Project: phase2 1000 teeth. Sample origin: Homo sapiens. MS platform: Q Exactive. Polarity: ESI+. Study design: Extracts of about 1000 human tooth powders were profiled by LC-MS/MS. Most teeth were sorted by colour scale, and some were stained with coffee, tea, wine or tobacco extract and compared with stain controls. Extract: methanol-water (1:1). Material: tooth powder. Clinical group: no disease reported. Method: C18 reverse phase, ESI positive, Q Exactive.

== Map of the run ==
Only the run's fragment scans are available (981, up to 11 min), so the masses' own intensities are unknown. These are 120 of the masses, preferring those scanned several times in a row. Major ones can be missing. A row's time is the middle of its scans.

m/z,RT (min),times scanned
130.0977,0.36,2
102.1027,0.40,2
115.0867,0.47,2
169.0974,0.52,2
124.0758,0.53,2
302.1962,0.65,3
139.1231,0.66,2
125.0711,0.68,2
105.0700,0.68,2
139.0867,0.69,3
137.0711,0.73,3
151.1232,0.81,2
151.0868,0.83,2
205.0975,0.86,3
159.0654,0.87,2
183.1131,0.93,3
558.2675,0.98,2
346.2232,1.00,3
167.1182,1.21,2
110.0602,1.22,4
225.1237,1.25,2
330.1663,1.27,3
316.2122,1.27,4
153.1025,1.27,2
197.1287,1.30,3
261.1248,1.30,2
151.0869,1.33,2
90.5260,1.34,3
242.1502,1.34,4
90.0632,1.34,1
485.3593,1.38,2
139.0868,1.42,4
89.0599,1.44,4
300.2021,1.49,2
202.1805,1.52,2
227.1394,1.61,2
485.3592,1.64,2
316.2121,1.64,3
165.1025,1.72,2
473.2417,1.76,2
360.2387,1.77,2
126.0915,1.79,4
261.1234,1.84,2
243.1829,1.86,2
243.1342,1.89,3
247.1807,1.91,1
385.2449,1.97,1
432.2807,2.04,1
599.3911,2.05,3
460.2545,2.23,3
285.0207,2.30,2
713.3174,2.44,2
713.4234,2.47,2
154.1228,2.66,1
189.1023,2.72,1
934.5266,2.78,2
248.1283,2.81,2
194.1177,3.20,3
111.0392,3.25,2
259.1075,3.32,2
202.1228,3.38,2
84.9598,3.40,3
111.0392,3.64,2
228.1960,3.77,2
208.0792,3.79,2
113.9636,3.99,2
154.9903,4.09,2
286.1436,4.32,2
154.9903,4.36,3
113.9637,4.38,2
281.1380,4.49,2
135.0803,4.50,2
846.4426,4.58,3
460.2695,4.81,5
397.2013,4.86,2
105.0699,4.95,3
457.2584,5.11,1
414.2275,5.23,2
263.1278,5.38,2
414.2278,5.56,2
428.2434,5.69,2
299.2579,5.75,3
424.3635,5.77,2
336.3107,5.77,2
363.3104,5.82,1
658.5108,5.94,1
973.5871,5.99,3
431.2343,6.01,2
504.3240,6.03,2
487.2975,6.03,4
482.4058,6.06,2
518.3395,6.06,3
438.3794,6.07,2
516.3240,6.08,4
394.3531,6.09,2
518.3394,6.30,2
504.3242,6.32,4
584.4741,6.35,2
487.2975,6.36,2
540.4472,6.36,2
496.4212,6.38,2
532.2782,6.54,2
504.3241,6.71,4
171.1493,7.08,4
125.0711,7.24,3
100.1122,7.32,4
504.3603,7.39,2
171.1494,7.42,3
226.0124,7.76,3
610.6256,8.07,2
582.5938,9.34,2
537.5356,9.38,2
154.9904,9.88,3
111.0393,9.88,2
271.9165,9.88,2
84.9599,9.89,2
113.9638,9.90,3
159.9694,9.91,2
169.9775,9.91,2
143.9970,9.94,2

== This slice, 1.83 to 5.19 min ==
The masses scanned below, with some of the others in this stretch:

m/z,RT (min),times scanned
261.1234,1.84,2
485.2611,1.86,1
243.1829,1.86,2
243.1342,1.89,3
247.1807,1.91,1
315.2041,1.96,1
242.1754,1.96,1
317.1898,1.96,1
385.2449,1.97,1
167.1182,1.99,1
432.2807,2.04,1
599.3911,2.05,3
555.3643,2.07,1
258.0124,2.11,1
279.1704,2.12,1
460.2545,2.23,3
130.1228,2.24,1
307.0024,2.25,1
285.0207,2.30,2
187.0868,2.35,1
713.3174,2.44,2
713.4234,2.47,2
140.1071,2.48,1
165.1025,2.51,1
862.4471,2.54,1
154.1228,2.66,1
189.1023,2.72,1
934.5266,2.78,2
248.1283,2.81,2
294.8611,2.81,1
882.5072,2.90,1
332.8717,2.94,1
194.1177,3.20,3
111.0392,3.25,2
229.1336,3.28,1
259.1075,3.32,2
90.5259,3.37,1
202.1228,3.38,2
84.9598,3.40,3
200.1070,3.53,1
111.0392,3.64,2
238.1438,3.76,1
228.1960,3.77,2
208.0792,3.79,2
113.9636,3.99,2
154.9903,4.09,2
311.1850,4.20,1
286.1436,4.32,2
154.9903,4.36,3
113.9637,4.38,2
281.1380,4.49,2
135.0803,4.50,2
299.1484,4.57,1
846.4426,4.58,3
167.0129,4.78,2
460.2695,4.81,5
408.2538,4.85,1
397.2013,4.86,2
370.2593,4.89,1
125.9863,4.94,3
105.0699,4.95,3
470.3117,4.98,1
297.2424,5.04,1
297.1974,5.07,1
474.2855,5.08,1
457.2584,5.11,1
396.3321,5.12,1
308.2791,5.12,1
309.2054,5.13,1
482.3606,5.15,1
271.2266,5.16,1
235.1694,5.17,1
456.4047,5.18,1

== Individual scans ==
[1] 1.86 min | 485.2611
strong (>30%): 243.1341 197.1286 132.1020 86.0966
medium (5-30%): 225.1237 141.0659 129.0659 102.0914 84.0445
Ion formula probably C22H37N4O8+.

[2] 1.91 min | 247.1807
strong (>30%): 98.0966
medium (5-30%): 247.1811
[M+H]+ of C15H22N2O, probably mepivacaine, Cc1cccc(C)c1NC(=O)C1CCCCN1C.
Candidates for C15H22N2O [M+H]+, with the chance of each:
mepivacaine, Cc1cccc(C)c1NC(=O)C1CCCCN1C (0.86)
N-(2,6-dimethylphenyl)-2-piperidin-1-ylacetamide, Cc1cccc(C)c1NC(=O)CN1CCCCC1 (0.03)
not listed (0.11)

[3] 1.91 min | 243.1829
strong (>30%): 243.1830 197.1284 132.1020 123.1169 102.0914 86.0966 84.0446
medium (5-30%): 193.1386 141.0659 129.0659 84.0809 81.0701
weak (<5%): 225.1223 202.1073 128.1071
Low-mass fragments fit 132.1020 C6H14NO2+, 123.1169 C9H15+, 102.0914 C5H12NO+, 86.0966 C5H12N+, 84.0446 C4H6NO+. Often a marker: 86.0966 (leucine or isoleucine immonium), 84.0446 (glutamate or glutamine fragment); isomers are possible. No formula scored well. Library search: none.

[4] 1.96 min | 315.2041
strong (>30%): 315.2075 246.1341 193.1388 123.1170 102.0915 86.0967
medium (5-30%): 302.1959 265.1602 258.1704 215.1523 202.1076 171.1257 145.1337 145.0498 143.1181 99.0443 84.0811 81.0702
Low-mass fragments fit 123.1170 C9H15+, 102.0915 C5H12NO+, 86.0967 C5H12N+, 84.0811 C5H10N+, 81.0702 C6H9+. Often a marker: 86.0967 (leucine or isoleucine immonium), 84.0811 (lysine or pipecolate immonium); isomers are possible. No formula scored well. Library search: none.

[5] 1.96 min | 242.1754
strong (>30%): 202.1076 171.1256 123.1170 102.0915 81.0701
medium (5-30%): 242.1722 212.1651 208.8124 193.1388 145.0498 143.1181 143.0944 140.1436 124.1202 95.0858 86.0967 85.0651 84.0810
Low-mass fragments fit 140.1436 C9H18N+, 123.1170 C9H15+, 102.0915 C5H12NO+, 84.0810 C5H10N+, 81.0701 C6H9+. Often a marker: 84.0810 (lysine or pipecolate immonium); isomers are possible. Ranked ion formulas (unconfirmed): C13H24NO3+ 0.24. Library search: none.

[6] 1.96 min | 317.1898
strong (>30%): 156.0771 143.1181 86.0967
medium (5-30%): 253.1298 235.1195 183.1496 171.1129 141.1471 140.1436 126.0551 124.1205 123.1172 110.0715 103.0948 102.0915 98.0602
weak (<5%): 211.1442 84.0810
Low-mass fragments fit 143.1181 C7H15N2O+, 140.1436 C9H18N+, 110.0715 C5H8N3+, 102.0915 C5H12NO+, 86.0967 C5H12N+. Often a marker: 110.0715 (histidine immonium), 86.0967 (leucine or isoleucine immonium); isomers are possible. No formula scored well. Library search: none.

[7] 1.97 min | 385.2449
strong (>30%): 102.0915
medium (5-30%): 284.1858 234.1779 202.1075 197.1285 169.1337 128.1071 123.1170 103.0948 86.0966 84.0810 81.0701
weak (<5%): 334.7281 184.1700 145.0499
Ion C18H33N4O5+, likely [M+H]+ of C18H32N4O5; structure open. This scan alone may not settle the call.

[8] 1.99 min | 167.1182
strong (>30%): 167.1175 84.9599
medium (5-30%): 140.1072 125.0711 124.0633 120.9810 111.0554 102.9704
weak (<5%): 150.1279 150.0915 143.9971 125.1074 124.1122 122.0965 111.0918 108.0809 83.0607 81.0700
Precursor loses HCN to 140.1072, C3H6 to 125.0711, C4H8 to 111.0554. Ion formula probably C9H15N2O+.

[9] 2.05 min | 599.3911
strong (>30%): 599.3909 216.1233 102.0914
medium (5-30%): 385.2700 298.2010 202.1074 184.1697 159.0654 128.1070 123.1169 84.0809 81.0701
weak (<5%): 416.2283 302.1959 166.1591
Low-mass fragments fit 123.1169 C9H15+, 102.0914 C5H12NO+, 84.0809 C5H10N+, 81.0701 C6H9+. Often a marker: 84.0809 (lysine or pipecolate immonium); isomers are possible. Ranked ion formulas (unconfirmed): C31H55N2O9+ 0.45. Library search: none.

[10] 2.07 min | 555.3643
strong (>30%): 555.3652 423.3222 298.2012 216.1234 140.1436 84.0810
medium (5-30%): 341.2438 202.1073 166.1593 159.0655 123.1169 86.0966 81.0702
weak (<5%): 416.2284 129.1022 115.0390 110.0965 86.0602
Precursor loses C5H8O4 to 423.3222. Ion formula probably C29H51N2O8+.

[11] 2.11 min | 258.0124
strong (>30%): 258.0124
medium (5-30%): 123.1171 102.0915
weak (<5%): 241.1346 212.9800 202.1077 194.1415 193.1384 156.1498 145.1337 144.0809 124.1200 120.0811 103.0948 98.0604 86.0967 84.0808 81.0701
No formula scored well. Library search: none.

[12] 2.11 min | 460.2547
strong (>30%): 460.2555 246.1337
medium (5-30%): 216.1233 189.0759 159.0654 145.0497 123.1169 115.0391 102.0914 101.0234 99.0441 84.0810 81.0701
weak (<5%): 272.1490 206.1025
Ion C22H38NO9+, likely [M+H]+ of C22H37NO9; structure open.
Candidates for C22H37NO9 [M+H]+, with the chance of each:
COC(=O)CCC(=O)OC1CC(C)(C)N(CCOC(=O)CCC(=O)OCCO)C(C)(C)C1 (in silico) (0.20)
not listed (0.80)

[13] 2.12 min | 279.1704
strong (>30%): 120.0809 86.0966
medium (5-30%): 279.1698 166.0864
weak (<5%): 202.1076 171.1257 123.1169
[M+H]+ of C15H22N2O3; a weak lead is H-Leu-Phe-OH, CC(C)CC(N)C(=O)NC(Cc1ccccc1)C(=O)O or something close to it. Likely class: Carboxylic acids and derivatives.

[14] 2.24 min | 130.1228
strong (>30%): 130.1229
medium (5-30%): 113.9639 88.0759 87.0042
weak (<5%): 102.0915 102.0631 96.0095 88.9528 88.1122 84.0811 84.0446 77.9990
Precursor loses C2H2O to 88.1122, C3H6 to 88.0759. Ion C7H16NO+, likely [M+H]+ of C7H15NO; structure open.

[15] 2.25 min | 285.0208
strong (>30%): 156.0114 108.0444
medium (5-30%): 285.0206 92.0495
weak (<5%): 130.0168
[M+H]+, C10H9ClN4O2S, Nc1ccc(S(=O)(=O)Nc2ccc(Cl)nn2)cc1, Sulfachloropyridazine [level 2]

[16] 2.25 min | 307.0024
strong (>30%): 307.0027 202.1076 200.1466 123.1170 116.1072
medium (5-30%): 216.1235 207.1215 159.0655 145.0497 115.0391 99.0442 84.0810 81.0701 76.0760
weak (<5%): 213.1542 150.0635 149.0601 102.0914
Comes out with scan 15, and the two masses fit one molecule, C10H9ClN4O2S, as [M+H]+ there and [M+Na]+ here. The ion is then C10H9ClN4NaO2S+.

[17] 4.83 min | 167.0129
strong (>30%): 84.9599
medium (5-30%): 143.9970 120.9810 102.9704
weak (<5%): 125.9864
Reads as inorganic or metal-containing ion.

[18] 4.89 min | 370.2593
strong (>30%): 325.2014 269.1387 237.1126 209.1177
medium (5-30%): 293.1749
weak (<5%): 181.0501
Precursor loses C2H7N to 325.2014. Ion formula probably C20H36NO5+.

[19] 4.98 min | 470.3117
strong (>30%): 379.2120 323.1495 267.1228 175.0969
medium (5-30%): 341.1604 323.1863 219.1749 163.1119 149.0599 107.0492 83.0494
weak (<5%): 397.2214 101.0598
Ion C25H44NO7+, likely [M+NH4]+ of C25H40O7; structure open.
Candidates for C25H40O7 [M+NH4]+, with the chance of each:
CCC(=O)OCC(CO)(CO)COC(=O)CCc1cc(C(C)(C)C)c(O)c(C(C)(C)C)c1 (in silico) (0.20)
not listed (0.80)

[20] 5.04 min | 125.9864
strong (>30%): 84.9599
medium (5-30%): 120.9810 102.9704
Probably not a sample metabolite as such: calcium adduct ion, CaC3H4NO2+.

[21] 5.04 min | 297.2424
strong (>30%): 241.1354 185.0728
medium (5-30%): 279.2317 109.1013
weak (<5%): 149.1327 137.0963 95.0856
Precursor loses H2O to 279.2317. Ion C18H33O3+, likely [M+H]+ of C18H32O3; structure open. Some main peaks are unassigned, so the spectrum may be mixed.

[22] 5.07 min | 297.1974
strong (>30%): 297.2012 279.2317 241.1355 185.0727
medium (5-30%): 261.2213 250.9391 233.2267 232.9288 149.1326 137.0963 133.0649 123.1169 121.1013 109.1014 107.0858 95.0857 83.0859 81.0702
Precursor loses C4H8 to 241.1355. Low-mass fragments fit 149.1326 C11H17+, 137.0963 C9H13O+, 109.1014 C8H13+, 107.0858 C8H11+, 95.0857 C7H11+. No formula scored well. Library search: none.

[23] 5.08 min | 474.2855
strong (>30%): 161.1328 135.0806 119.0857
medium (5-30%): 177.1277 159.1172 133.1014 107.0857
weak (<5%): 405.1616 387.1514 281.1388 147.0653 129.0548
Ion C27H40NO6+, likely [M+NH4]+ of C27H36O6; structure open.

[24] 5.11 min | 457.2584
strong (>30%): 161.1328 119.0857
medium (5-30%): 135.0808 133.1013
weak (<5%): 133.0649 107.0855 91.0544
Appears at about the same time as scan 23, and together they fit one molecule, C27H36O6, as [M+NH4]+ there and [M+H]+ here. So this ion is probably C27H37O6+.

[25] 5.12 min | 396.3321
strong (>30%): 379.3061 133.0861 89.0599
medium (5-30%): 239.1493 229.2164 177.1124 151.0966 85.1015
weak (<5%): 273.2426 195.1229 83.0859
Precursor loses NH3 to 379.3061. [M+NH4]+ of C20H42O6; a weak lead is 2-[2-[2-[2-(2-decoxyethoxy)ethoxy]ethoxy]ethoxy]ethanol, CCCCCCCCCCOCCOCCOCCOCCOCCO or something close to it.

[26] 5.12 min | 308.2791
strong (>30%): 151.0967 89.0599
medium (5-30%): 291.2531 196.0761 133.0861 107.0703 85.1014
Precursor loses NH3 to 291.2531. [M+NH4]+ of C16H34O4; a weak lead is 2-[2-(2-decoxyethoxy)ethoxy]ethanol, CCCCCCCCCCOCCOCCOCCO or something close to it.

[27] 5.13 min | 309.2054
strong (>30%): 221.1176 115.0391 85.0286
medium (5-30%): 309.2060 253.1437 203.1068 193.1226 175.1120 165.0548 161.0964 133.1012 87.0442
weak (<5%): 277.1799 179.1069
Precursor loses C4H8 to 253.1437. Ion C18H29O4+, likely [M+H]+ of C18H28O4; structure open.

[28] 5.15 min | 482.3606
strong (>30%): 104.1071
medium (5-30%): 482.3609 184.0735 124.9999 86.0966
Likely the lipid LPC O-16:0 (C24H52NO6P, [M+H]+).

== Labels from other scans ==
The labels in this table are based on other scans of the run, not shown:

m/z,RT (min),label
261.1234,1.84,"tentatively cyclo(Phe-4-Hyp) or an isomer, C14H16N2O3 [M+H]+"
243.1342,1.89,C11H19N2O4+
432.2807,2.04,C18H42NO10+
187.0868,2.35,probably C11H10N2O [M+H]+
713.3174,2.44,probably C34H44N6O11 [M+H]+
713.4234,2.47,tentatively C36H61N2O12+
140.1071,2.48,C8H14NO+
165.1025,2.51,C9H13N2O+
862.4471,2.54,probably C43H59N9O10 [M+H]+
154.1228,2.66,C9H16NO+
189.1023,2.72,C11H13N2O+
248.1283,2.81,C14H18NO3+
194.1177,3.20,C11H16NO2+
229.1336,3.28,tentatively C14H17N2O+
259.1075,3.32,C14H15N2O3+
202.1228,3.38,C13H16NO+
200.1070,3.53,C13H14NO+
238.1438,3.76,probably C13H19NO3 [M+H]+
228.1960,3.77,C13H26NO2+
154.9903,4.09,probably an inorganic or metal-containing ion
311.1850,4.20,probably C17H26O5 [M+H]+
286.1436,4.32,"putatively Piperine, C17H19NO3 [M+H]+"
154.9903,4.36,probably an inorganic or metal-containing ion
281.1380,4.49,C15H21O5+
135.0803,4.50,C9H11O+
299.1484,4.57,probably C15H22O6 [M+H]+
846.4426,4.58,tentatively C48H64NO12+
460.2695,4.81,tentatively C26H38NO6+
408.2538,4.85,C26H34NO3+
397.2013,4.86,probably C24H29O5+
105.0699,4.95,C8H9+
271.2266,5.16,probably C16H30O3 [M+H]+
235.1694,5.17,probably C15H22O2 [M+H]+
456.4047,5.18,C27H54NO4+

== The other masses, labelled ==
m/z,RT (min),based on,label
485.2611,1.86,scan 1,tentatively C22H37N4O8+
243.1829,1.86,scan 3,unlabelled
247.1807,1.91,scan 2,"likely mepivacaine, C15H22N2O [M+H]+"
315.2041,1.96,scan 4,unlabelled
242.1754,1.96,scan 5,unlabelled
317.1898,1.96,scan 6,unlabelled
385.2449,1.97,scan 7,probably C18H32N4O5 [M+H]+
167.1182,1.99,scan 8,tentatively C9H15N2O+
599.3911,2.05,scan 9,unlabelled
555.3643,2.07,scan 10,tentatively C29H51N2O8+
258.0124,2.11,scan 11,unlabelled
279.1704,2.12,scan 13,"tentatively H-Leu-Phe-OH or an isomer, C15H22N2O3 [M+H]+"
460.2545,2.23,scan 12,probably C22H37NO9 [M+H]+
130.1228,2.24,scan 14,probably C7H15NO [M+H]+
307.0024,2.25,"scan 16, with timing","probably [M+Na]+ of the molecule that gives 285.0207 (putatively Sulfachloropyridazine), often an added standard"
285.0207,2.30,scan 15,"putatively Sulfachloropyridazine, C10H9ClN4O2S [M+H]+, often an added standard"
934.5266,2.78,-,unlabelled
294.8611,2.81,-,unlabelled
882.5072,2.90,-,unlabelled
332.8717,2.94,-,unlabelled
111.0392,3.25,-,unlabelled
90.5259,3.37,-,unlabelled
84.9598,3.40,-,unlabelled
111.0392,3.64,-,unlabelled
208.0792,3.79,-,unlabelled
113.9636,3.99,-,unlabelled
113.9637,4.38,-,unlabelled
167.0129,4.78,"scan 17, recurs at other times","probably an inorganic or metal-containing ion (perhaps background, or a peak's tail)"
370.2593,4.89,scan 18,tentatively C20H36NO5+
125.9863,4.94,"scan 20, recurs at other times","probably a calcium adduct ion (perhaps background, or a peak's tail)"
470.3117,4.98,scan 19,probably C25H40O7 [M+NH4]+
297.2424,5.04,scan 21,probably C18H32O3 [M+H]+ (the spectrum may be mixed)
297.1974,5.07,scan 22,unlabelled
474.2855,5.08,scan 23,probably C27H36O6 [M+NH4]+
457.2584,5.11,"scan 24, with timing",probably [M+H]+ of the molecule that gives 474.2855 (C27H36O6)
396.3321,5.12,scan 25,"tentatively 2-[2-[2-[2-(2-decoxyethoxy)ethoxy]ethoxy]ethoxy]ethanol or an isomer, C20H42O6 [M+NH4]+, usually a lab contaminant"
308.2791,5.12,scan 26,"tentatively 2-[2-(2-decoxyethoxy)ethoxy]ethanol or an isomer, C16H34O4 [M+NH4]+, usually a lab contaminant"
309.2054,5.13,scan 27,probably C18H28O4 [M+H]+
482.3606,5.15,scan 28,"likely LPC O-16:0, C24H52NO6P [M+H]+"

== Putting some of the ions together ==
- At 2.30 min, 2 masses probably come from one molecule, putatively Sulfachloropyridazine (C10H9ClN4O2S), often an added standard: 285.0207 [M+H]+ and 307.0024 [M+Na]+.
- At 5.08 min, 2 masses probably come from one molecule, C27H36O6: 474.2855 [M+NH4]+ and 457.2584 [M+H]+.